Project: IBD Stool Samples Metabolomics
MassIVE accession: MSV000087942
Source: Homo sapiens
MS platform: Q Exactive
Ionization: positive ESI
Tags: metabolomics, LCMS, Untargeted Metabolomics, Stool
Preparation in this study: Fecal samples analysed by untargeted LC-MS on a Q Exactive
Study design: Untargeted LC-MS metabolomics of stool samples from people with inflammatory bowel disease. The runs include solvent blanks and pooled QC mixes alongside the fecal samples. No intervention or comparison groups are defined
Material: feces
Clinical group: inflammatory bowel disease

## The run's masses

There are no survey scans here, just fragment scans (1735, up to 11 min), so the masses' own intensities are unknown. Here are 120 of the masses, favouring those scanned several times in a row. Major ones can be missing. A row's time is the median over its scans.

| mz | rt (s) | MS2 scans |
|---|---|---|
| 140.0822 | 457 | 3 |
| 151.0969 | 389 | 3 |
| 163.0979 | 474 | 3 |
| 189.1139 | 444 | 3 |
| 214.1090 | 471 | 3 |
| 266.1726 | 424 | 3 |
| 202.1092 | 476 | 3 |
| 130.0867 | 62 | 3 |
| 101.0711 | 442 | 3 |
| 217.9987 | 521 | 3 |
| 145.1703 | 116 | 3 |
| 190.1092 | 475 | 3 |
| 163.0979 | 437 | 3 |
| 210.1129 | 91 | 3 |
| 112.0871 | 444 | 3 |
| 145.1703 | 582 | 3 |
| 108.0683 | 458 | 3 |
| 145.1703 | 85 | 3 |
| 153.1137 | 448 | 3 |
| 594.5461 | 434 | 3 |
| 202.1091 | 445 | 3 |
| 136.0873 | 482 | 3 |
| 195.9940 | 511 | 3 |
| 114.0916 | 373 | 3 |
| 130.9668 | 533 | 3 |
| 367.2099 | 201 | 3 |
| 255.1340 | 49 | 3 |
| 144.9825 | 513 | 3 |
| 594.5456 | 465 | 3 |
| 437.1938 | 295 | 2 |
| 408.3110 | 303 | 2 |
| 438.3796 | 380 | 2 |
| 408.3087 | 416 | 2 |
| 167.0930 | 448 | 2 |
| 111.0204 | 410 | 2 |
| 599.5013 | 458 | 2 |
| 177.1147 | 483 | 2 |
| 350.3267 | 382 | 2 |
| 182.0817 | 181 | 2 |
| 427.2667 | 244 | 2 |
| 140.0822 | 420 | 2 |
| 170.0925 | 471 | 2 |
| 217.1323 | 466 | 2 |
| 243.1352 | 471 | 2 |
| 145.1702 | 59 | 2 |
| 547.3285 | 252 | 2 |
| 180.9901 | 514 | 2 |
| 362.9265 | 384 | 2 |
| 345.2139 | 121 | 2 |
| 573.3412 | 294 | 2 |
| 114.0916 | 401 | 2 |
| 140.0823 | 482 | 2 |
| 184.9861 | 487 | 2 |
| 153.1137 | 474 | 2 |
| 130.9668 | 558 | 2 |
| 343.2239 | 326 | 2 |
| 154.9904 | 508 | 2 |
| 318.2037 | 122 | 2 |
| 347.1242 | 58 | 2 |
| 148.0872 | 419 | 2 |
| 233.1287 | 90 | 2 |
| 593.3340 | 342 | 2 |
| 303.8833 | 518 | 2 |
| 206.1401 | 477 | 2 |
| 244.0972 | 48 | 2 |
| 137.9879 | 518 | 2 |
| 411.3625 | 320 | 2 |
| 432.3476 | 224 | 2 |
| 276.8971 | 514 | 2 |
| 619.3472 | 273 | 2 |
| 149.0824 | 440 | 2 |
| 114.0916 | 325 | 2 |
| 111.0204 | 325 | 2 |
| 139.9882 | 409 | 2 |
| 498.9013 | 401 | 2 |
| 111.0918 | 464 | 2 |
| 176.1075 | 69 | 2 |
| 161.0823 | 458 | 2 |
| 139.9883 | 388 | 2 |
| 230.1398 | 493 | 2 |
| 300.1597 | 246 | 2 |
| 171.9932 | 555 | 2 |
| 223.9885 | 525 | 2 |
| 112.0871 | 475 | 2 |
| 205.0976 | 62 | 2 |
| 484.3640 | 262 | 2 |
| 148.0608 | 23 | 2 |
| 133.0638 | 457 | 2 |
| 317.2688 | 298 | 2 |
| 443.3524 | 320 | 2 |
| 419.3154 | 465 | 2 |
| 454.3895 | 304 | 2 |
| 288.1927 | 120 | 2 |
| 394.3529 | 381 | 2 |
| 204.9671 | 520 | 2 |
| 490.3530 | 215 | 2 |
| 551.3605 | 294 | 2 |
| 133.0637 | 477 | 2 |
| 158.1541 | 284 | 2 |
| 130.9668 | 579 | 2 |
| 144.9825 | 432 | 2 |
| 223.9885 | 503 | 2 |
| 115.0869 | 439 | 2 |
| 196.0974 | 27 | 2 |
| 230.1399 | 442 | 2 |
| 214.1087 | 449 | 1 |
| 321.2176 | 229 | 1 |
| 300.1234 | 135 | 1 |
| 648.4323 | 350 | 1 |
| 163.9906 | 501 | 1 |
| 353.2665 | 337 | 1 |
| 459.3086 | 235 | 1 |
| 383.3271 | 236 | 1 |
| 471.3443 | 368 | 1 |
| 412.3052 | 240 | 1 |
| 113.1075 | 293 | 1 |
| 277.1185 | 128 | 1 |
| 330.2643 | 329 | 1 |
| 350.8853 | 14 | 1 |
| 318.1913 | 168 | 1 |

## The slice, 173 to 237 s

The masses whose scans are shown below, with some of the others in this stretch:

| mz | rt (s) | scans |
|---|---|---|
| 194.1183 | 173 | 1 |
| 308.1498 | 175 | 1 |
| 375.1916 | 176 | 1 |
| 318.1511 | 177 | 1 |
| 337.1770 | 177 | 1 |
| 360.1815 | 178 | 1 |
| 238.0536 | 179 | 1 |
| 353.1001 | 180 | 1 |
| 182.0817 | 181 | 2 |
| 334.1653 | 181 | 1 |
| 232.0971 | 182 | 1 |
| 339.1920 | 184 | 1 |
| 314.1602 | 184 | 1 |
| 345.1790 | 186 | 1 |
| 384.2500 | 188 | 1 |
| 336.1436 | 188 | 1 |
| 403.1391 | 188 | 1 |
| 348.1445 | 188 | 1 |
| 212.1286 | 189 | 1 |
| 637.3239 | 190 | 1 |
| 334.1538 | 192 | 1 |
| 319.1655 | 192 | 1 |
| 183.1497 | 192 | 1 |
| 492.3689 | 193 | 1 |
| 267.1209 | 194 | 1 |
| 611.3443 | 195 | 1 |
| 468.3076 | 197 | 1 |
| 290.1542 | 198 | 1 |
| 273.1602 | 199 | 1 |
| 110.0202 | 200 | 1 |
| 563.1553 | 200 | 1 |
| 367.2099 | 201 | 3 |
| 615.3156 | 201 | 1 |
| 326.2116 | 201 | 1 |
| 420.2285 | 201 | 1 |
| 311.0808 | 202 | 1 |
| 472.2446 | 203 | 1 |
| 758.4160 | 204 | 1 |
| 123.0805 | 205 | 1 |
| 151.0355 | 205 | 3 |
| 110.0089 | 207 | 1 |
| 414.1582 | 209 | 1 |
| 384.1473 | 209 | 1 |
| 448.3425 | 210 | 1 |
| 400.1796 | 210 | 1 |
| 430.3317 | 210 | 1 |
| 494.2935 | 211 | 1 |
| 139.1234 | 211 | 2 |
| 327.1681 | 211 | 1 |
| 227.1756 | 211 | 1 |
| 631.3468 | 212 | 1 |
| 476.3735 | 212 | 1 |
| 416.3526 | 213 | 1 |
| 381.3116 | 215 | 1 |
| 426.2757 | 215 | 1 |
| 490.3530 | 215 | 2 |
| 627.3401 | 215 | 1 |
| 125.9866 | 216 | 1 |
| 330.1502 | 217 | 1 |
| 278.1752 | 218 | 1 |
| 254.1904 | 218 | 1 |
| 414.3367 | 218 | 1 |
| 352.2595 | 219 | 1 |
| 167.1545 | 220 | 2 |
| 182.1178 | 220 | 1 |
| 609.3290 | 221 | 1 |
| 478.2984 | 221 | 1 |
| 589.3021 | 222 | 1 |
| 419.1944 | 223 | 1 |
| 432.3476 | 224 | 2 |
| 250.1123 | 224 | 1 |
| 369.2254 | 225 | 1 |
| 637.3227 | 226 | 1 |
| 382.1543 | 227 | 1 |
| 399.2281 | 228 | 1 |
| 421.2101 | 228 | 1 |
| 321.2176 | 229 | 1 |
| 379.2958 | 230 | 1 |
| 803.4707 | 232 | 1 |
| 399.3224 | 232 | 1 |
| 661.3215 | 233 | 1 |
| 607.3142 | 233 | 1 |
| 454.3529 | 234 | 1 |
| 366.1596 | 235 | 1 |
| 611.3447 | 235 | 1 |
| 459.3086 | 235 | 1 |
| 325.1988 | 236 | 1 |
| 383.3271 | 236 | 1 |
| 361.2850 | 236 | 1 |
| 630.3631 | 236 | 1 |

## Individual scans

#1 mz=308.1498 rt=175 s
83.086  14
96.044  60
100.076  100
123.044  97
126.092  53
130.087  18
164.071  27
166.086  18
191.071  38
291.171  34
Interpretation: The ion is C16H22NO5+. (p = 0.93).
Peak formulas, by exact mass: 83.086: C6H11+; 96.044: C5H6NO+; 100.076: C5H10NO+; 123.044: C7H7O2+ loss of C9H15NO3; 126.092: C7H12NO+ loss of C9H10O4; 130.087: C6H12NO2+ loss of C10H10O3; 164.071: C9H10NO2+ loss of C7H12O3; 166.086: C9H12NO2+ loss of C7H10O3; 191.071: C11H11O3+ loss of C5H11NO2

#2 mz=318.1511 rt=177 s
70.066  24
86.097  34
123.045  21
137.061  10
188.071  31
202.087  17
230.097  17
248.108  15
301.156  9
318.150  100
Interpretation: Fragments with one fitting formula: 123.045 C7H7O2+, 86.097 C5H12N+, 70.066 C4H8N+. Commonly read as 86.097 (leucine or isoleucine immonium), 70.066 (proline immonium), though other structures fit. Tentative formulas, best first: C18H21FNO3+, score 0.08. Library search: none.

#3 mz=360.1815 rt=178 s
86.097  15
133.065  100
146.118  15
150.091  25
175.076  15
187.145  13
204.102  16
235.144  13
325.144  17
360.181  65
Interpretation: Ion formula probably C20H26NO5+. (p = 0.70).
Peak formulas, by exact mass: 86.097: C5H12N+; 133.065: C9H9O+; 146.118: C7H16NO2+; 150.091: C9H12NO+; 175.076: C11H11O2+ loss of C9H15NO3; 204.102: C12H14NO2+ loss of C8H12O3; 325.144: C20H21O4+ loss of H2O + NH3; 360.181: C20H26NO5+ (precursor)

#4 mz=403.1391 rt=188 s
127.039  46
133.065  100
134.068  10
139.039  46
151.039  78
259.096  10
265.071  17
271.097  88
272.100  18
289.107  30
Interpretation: Ion formula probably C21H23O8+. (p = 0.66).
Peak formulas, by exact mass: 127.039: C6H7O3+; 133.065: C9H9O+; 139.039: C7H7O3+; 151.039: C8H7O3+; 259.096: C15H15O4+ loss of C6H8O4; 265.071: C13H13O6+ loss of C8H10O2; 271.097: C16H15O4+ loss of C5H8O4; 289.107: C16H17O5+ loss of C5H6O3

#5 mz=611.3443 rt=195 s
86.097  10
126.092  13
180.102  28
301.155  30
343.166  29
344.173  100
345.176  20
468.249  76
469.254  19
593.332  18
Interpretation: C33H47N4O7+; most likely C33H46N4O7 as [M+H]+. No structure assigned. (p = 0.93). Class: Tetrapyrroles and derivatives.
Peak formulas, by exact mass: 86.097: C5H12N+; 126.092: C7H12NO+; 180.102: C10H14NO2+; 301.155: C17H21N2O3+; 343.166: C19H23N2O4+; 344.173: C19H24N2O4+•; 468.249: C26H34N3O5+ loss of C7H13NO2

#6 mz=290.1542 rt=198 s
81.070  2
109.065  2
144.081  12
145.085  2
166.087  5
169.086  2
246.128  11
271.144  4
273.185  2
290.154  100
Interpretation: Fragments with one fitting formula: 144.081 C10H10N+, 109.065 C7H9O+, 81.070 C6H9+. No formula scored well. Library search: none.

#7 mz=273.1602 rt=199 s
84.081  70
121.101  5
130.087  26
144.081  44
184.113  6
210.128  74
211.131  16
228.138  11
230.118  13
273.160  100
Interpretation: C16H21N2O2+; most likely C16H20N2O2 as [M+H]+. No structure assigned. (p = 0.93). Class: Carboxylic acids and derivatives.
Peak formulas, by exact mass: 84.081: C5H10N+ loss of C11H11NO2; 121.101: C9H13+ loss of C7H8N2O2; 130.087: C6H12NO2+ loss of C10H9N; 144.081: C10H10N+ loss of C6H11NO2; 184.113: C13H14N+ loss of C3H7NO2; 210.128: C15H16N+ loss of CH5NO2; 228.138: C15H18NO+ loss of CH3NO; 230.118: C14H16NO2+ loss of C2H5N; 273.160: C16H21N2O2+ (precursor)

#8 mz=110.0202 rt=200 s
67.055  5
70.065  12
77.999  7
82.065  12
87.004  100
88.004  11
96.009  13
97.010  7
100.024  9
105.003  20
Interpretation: Likely inorganic or metal-containing ion. (p = 0.91)

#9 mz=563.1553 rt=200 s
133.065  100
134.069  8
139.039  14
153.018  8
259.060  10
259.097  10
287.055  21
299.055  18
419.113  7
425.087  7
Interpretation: C30H27O11+; most likely C30H26O11 as [M+H]+. No structure assigned. (p = 0.88). Class: Flavonoids.
Peak formulas, by exact mass: 133.065: C9H9O+; 139.039: C7H7O3+; 153.018: C7H5O4+; 259.060: C14H11O5+; 259.097: C15H15O4+; 287.055: C15H11O6+; 299.055: C16H11O6+; 419.113: C24H19O7+ loss of C6H8O4; 425.087: C22H17O9+ loss of C8H10O2

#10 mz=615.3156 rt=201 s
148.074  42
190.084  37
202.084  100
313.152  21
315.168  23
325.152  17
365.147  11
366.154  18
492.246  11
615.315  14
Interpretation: [M+Na]+ of C33H44N4O6; best candidate, uncertain: Urobilinogen, CCC1=C(C)C(Cc2[nH]c(Cc3[nH]c(CC4NC(=O)C(C)=C4CC)c(C)c3CCC(=O)O)c(CCC(=O)O)c2C)NC1=O. (p = 0.63). Class: Tetrapyrroles and derivatives.
Candidates for C33H44N4O6 [M+Na]+, with the chance of each: 63% Urobilinogen, CCC1=C(C)C(Cc2[nH]c(Cc3[nH]c(CC4NC(=O)C(C)=C4CC)c(C)c3CCC(=O)O)c(CCC(=O)O)c2C)NC1=O; 4% CCC1=C(C)C(Cc2[nH]c(Cc3[nH]c(CC4NC(=O)C(CC)=C4C)c(C)c3CCC(=O)O)c(CCC(=O)O)c2C)NC1=O; 33% other
Peak formulas, by exact mass: 148.074: C7H11NNaO+; 190.084: C9H13NNaO2+; 202.084: C10H13NNaO2+; 315.168: C16H24N2NaO3+; 365.147: C19H22N2NaO4+; 366.154: C16H22N4O6+•; 615.315: C33H44N4NaO6+ (precursor)

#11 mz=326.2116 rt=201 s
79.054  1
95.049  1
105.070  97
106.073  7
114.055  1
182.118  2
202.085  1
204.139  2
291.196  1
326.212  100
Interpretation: Ion formula probably C21H28NO2+. (p = 0.68).
Peak formulas, by exact mass: 105.070: C8H9+; 326.212: C21H28NO2+ (precursor)

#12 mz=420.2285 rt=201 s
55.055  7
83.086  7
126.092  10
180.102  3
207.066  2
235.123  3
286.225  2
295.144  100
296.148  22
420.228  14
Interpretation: Ion formula probably C25H30N3O3+. (p = 0.71).
Peak formulas, by exact mass: 55.055: C4H7+; 83.086: C6H11+; 126.092: C7H12NO+; 295.144: C18H19N2O2+ loss of C7H11NO; 420.228: C25H30N3O3+ (precursor)

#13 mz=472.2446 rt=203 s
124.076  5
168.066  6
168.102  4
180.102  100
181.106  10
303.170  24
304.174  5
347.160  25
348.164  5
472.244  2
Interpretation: Tentative formulas, best first: C25H34N3O6+, score 0.52. If right, neutral C25H33N3O6, [M+H]+. Under C25H34N3O6+: fragments: 347.160 C18H23N2O5+, 303.170 C17H23N2O3+, 180.102 C10H14NO2+, 168.102 C9H14NO2+, 168.066 C8H10NO3+, 124.076 C7H10NO+. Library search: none.

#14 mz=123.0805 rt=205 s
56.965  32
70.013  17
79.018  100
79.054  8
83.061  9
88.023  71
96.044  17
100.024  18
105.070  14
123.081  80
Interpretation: C8H11O+; most likely C8H10O as [M+H]+. No structure assigned.

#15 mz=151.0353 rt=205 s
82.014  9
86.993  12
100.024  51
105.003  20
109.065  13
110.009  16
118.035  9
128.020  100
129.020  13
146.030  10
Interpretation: Reads as magnesium adduct ion (MgC5H7N2O2+). (p = 0.79)

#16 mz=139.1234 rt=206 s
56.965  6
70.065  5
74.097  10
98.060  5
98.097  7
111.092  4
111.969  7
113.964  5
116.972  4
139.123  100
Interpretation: Ion formula probably C8H15N2+. This spectrum alone may not be enough to confirm it.

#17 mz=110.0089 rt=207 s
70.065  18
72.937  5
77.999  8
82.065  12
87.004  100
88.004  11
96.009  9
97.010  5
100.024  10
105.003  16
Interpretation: Reads as magnesium adduct ion (MgC3H4NO2+). (p = 0.94)

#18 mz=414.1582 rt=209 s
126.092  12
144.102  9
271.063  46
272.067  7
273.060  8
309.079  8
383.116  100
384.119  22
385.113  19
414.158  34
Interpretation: Tentatively CNCCC(CCC(=O)O)n1nc(Cc2ccc(Cl)cc2)c2ccccc2c1=O or a related isomer (C22H24ClN3O3, [M+H]+). (p = 0.52).
Peak formulas, by exact mass: 126.092: C7H12NO+; 144.102: C7H14NO2+; 271.063: C15H12ClN2O+ loss of C7H13NO2; 309.079: C18H14ClN2O+ loss of C4H11NO2; 383.116: C21H20ClN2O3+ loss of CH5N; 414.158: C22H25ClN3O3+ (precursor)

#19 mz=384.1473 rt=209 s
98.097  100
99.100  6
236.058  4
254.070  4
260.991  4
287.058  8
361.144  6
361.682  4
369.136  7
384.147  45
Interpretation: Level 4: C21H22ClN3O2 | [M+H]+.
Peak formulas, by exact mass: 98.097: C6H12N+; 236.058: C11H11ClN3O+ loss of C10H12O; 254.070: C11H13ClN3O2+ loss of C10H10; 287.058: C15H12ClN2O2+ loss of C6H11N; 384.147: C21H23ClN3O2+ (precursor)

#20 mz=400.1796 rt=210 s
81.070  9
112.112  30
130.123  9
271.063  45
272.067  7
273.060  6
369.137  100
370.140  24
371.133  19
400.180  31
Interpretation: Losses from the precursor: CH5N to 369.137. Fragments with one fitting formula: 130.123 C7H16NO+, 112.112 C7H14N+, 81.070 C6H9+. Tentative formulas, best first: C19H30NO6S+, score 0.36. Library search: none.

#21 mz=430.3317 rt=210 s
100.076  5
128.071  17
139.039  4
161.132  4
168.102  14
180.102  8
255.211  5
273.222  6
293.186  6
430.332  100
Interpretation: C27H44NO3+; most likely C27H43NO3 as [M+H]+. No structure assigned. A better scan would help confirm this. (p = 0.77).
Peak formulas, by exact mass: 100.076: C5H10NO+; 128.071: C6H10NO2+; 139.039: C7H7O3+; 161.132: C12H17+; 168.102: C9H14NO2+; 180.102: C10H14NO2+; 255.211: C19H27+ loss of C8H17NO3; 273.222: C19H29O+ loss of C8H15NO2; 430.332: C27H44NO3+ (precursor)

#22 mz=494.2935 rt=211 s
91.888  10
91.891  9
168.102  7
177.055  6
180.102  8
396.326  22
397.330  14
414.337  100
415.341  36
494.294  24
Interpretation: C27H44NO5S+; most likely C27H43NO5S as [M+H]+. No structure assigned. (p = 0.78).
Peak formulas, by exact mass: 168.102: C9H14NO2+; 177.055: C10H9O3+; 180.102: C10H14NO2+; 396.326: C27H42NO+ loss of H2O4S; 414.337: C27H44NO2+ loss of SO3; 494.294: C27H44NO5S+ (precursor)

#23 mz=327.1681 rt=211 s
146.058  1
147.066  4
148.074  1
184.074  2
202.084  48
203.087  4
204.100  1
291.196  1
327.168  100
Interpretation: Ion formula probably C17H24N2NaO3+. (p = 0.69).
Peak formulas, by exact mass: 202.084: C10H13NNaO2+ loss of C7H11NO; 327.168: C17H24N2NaO3+ (precursor)

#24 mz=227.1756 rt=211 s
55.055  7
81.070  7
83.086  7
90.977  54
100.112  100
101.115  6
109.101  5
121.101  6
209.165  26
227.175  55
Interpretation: C12H23N2O2+; most likely C12H22N2O2 as [M+H]+. No structure assigned. (p = 0.81).
Candidates for C12H22N2O2 [M+H]+, with the chance of each: 58% 1,8-diazacyclotetradecane-2,7-dione, O=C1CCCCC(=O)NCCCCCCN1; 42% other
Peak formulas, by exact mass: 55.055: C4H7+ loss of C8H16N2O2; 81.070: C6H9+ loss of C6H14N2O2; 83.086: C6H11+ loss of C6H12N2O2; 100.112: C6H14N+ loss of C6H9NO2; 109.101: C8H13+ loss of C4H10N2O2; 121.101: C9H13+ loss of C3H10N2O2; 209.165: C12H21N2O+ loss of H2O; 227.175: C12H23N2O2+ (precursor)

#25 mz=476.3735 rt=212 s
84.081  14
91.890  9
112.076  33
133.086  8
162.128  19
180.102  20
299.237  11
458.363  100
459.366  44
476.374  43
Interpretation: The ion is C29H50NO4+. (p = 0.90).
Peak formulas, by exact mass: 84.081: C5H10N+; 112.076: C6H10NO+; 162.128: C11H16N+; 180.102: C10H14NO2+; 299.237: C21H31O+ loss of C8H19NO3; 458.363: C29H48NO3+ loss of H2O; 476.374: C29H50NO4+ (precursor)

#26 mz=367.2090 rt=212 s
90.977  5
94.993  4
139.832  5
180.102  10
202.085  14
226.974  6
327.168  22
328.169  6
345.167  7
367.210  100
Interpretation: Ion formula probably C18H32NaO6+. A better scan would help confirm this.

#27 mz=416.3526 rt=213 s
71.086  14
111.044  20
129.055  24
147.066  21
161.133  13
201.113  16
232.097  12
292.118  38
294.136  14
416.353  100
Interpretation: Ion formula probably C27H46NO2+.

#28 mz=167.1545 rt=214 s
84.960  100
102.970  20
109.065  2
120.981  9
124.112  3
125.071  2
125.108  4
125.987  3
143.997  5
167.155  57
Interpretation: Ion formula probably C10H19N2+. This spectrum alone may not be enough to confirm it. Some main peaks are unassigned, so the spectrum may be mixed.

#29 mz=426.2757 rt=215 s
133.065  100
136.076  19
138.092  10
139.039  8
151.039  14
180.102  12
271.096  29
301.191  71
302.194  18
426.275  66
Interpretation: Tentative formulas, best first: C25H36N3O3+, score 0.69. If right, neutral C25H35N3O3, [M+H]+. Under C25H36N3O3+: fragment formulas: 301.191 C18H25N2O2+, 180.102 C10H14NO2+, 151.039 C8H7O3+, 139.039 C7H7O3+, 138.092 C8H12NO+, 136.076 C8H10NO+, 133.065 C9H9O+. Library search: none.

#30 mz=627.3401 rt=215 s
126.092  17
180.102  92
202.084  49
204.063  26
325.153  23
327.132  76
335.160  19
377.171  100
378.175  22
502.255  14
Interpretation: Ion formula probably C33H47N4O8+. This ion alone may not settle the call. (p = 0.61).
Peak formulas, by exact mass: 126.092: C7H12NO+; 180.102: C10H14NO2+; 325.153: C16H23NO6+•; 327.132: C15H21NO7+•; 335.160: C17H23N2O5+; 377.171: C19H25N2O6+; 502.255: C26H36N3O7+ loss of C7H11NO

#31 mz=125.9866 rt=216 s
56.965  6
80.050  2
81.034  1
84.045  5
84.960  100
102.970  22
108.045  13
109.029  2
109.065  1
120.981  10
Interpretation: Reads as calcium adduct ion (CaC3H4NO2+). (p = 0.65)

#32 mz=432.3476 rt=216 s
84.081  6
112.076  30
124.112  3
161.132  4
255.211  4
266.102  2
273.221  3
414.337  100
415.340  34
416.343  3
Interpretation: Tentatively CC1CNC2C(C)C3C(CC4C5CCC6CC(O)CCC6(C)C5CCC43C)OC2(O)C1 or a related isomer (C27H45NO3, [M+H]+). (p = 0.51). Class: Steroids and steroid derivatives.
Candidates for C27H45NO3 [M+H]+, with the chance of each: 35% CC1CNC2C(C)C3C(CC4C5CCC6CC(O)CCC6(C)C5CCC43C)OC2(O)C1; 6% CC1CNC2(CC1O)OC1CC3C4CCC5CC(O)CCC5(C)C4CCC3(C)C1C2C; 3% Peimine, CC1CCC2N(C1)CC1C3CC4C(CC(O)C5CC(O)CCC54C)C3CCC1C2(C)O; 56% other
Peak formulas, by exact mass: 84.081: C5H10N+; 112.076: C6H10NO+; 414.337: C27H44NO2+ loss of H2O

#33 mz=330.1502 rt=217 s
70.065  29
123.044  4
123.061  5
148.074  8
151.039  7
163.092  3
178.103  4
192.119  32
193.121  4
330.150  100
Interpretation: [M+H]+, C19H20FNO3, Fc1ccc(C2CCNCC2COc2ccc3c(c2)OCO3)cc1, Paroxetine [level 2]. (Organoheterocyclic compounds > Piperidines).
Peak formulas, by exact mass: 70.065: C4H8N+; 123.044: C7H7O2+; 123.061: C8H8F+; 151.039: C8H7O3+ loss of C11H14FN; 163.092: C11H12F+ loss of C8H9NO3; 178.103: C11H13FN+ loss of C8H8O3; 192.119: C12H15FN+ loss of C7H6O3; 330.150: C19H21FNO3+ (precursor)

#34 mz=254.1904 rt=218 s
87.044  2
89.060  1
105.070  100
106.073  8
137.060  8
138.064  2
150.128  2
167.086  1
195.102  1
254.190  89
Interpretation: The ion is C18H24N+. (p = 0.99).
Peak formulas, by exact mass: 105.070: C8H9+ loss of C10H15N; 254.190: C18H24N+ (precursor)

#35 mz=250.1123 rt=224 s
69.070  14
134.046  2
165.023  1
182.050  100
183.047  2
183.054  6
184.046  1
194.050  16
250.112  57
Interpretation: The ion is C11H16N5S+. (p = 1.00).
Peak formulas, by exact mass: 69.070: C5H9+ loss of C6H7N5S; 182.050: C6H8N5S+ loss of C5H8; 194.050: C7H8N5S+ loss of C4H8; 250.112: C11H16N5S+ (precursor)

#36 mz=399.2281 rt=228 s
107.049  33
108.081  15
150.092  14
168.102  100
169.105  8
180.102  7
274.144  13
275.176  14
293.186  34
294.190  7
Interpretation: C23H31N2O4+; most likely C23H30N2O4 as [M+H]+. No structure assigned. (p = 0.85).
Peak formulas, by exact mass: 107.049: C7H7O+; 108.081: C7H10N+; 150.092: C9H12NO+; 168.102: C9H14NO2+; 180.102: C10H14NO2+; 274.144: C16H20NO3+ loss of C7H11NO; 275.176: C16H23N2O2+ loss of C7H8O2; 293.186: C16H25N2O3+ loss of C7H6O

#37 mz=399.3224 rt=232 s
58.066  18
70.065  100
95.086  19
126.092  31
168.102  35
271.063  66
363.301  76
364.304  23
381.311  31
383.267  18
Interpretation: C22H43N2O4+; most likely C22H42N2O4 as [M+H]+. No structure assigned. (p = 0.79).
Peak formulas, by exact mass: 58.066: C3H8N+; 70.065: C4H8N+; 95.086: C7H11+; 126.092: C7H12NO+; 168.102: C9H14NO2+; 363.301: C22H39N2O2+ loss of 2 H2O; 381.311: C22H41N2O3+ loss of H2O

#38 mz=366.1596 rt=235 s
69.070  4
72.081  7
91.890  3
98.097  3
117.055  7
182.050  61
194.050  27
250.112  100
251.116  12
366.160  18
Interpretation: C16H24N5O3S+; most likely C16H23N5O3S as [M+H]+. No structure assigned. (p = 0.93). Class: Purine nucleosides.
Candidates for C16H23N5O3S [M+H]+, with the chance of each: 19% CSc1nc(NCC=C(C)C)c2ncn(C3CC(O)C(CO)O3)c2n1 (in silico); 81% other
Peak formulas, by exact mass: 69.070: C5H9+; 72.081: C4H10N+; 117.055: C5H9O3+; 182.050: C6H8N5S+ loss of C10H16O3; 194.050: C7H8N5S+ loss of C9H16O3; 250.112: C11H16N5S+ loss of C5H8O3; 366.160: C16H24N5O3S+ (precursor)

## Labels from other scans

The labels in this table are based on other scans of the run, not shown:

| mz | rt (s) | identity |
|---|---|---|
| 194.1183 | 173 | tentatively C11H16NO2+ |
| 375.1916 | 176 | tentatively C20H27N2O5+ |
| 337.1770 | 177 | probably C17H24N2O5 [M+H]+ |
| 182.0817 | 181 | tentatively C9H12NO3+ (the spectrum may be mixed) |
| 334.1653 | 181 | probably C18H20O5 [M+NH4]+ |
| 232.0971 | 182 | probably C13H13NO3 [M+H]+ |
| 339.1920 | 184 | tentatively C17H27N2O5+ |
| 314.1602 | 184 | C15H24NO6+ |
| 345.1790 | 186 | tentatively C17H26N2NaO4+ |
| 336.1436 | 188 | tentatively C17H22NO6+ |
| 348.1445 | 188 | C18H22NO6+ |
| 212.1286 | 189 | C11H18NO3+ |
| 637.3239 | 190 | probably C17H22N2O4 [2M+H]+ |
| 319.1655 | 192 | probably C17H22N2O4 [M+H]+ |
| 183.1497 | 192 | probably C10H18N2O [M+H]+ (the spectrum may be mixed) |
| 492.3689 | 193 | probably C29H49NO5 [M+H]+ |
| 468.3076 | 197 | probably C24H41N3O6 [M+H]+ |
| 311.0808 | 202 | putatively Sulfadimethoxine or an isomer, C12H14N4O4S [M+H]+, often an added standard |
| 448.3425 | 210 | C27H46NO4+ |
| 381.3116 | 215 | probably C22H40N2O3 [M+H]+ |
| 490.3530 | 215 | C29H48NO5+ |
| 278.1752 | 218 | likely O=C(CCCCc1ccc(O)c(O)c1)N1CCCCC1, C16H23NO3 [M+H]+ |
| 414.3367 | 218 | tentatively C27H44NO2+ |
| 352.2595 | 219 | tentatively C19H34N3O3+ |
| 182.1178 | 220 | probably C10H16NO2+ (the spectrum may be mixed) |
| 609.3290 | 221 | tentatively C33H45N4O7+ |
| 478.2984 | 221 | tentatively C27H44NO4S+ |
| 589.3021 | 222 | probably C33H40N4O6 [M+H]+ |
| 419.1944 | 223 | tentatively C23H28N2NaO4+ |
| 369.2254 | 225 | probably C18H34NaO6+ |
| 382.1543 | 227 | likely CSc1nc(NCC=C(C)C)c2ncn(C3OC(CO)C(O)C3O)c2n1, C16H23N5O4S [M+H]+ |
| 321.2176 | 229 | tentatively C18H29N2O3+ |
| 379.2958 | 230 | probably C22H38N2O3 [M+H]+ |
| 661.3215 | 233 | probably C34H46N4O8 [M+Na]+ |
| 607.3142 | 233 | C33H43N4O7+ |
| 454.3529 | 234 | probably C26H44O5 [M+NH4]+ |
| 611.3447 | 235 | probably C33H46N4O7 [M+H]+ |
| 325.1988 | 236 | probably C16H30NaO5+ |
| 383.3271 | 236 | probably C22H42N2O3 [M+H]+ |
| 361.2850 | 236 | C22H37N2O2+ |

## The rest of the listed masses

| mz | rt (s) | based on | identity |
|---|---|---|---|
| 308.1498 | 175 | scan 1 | C16H22NO5+ |
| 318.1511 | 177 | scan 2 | unknown |
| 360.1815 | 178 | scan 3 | tentatively C20H26NO5+ |
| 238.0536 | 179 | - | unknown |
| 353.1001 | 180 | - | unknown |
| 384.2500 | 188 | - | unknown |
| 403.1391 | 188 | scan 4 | tentatively C21H23O8+ |
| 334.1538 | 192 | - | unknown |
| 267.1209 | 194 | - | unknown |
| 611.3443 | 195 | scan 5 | probably C33H46N4O7 [M+H]+ |
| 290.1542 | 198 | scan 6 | unknown |
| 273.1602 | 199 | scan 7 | probably C16H20N2O2 [M+H]+ |
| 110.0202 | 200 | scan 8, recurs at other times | probably an inorganic or metal-containing ion (perhaps background, or a peak's tail) |
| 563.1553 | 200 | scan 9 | probably C30H26O11 [M+H]+ |
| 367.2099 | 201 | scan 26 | tentatively C18H32NaO6+ |
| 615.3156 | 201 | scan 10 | tentatively Urobilinogen, C33H44N4O6 [M+Na]+ |
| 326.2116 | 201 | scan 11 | tentatively C21H28NO2+ |
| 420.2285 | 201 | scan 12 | tentatively C25H30N3O3+ |
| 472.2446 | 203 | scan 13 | unknown |
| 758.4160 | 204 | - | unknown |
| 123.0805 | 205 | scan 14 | probably C8H10O [M+H]+ |
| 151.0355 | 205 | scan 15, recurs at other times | probably a magnesium adduct ion (perhaps background, or a peak's tail) |
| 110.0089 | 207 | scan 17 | probably a magnesium adduct ion |
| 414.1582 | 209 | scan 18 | tentatively CNCCC(CCC(=O)O)n1nc(Cc2ccc(Cl)cc2)c2ccccc2c1=O or an isomer, C22H24ClN3O3 [M+H]+ |
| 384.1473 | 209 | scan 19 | probably C21H22ClN3O2 [M+H]+ |
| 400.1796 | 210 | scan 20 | unknown |
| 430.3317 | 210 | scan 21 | probably C27H43NO3 [M+H]+ |
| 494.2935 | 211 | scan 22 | probably C27H43NO5S [M+H]+ |
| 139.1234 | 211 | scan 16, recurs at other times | tentatively C8H15N2+ (perhaps background, or a peak's tail) |
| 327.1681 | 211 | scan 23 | tentatively C17H24N2NaO3+ |
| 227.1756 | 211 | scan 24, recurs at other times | probably C12H22N2O2 [M+H]+ (perhaps background, or a peak's tail) |
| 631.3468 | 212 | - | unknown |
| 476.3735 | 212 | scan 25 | C29H50NO4+ |
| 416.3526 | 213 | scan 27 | tentatively C27H46NO2+ |
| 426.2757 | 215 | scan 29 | unknown |
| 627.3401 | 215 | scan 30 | tentatively C33H47N4O8+ |
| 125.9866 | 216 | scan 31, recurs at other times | probably a calcium adduct ion (perhaps background, or a peak's tail) |
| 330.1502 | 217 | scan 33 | putatively Paroxetine, C19H20FNO3 [M+H]+ |
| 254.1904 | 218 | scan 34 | C18H24N+ |
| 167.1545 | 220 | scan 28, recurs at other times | tentatively C10H19N2+ (the spectrum may be mixed) (perhaps background, or a peak's tail) |
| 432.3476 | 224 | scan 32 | tentatively CC1CNC2C(C)C3C(CC4C5CCC6CC(O)CCC6(C)C5CCC43C)OC2(O)C1 or an isomer, C27H45NO3 [M+H]+ |
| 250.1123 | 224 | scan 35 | C11H16N5S+ |
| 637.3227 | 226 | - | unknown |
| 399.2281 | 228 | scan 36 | probably C23H30N2O4 [M+H]+ |
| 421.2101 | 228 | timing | probably [M+Na]+ of the molecule that gives 399.2281 (C23H30N2O4) |
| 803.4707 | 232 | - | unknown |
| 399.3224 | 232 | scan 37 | probably C22H42N2O4 [M+H]+ |
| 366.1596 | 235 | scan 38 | probably C16H23N5O3S [M+H]+ |
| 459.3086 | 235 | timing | probably [M+Na]+ of the molecule that gives 454.3529 (C26H44O5) |
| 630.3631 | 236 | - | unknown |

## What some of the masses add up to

- At 228 s, 2 masses probably come from one molecule, C23H30N2O4: 399.2281 [M+H]+ and 421.2101 [M+Na]+.
- At 234 s, 2 masses probably come from one molecule, C26H44O5: 454.3529 [M+NH4]+ and 459.3086 [M+Na]+.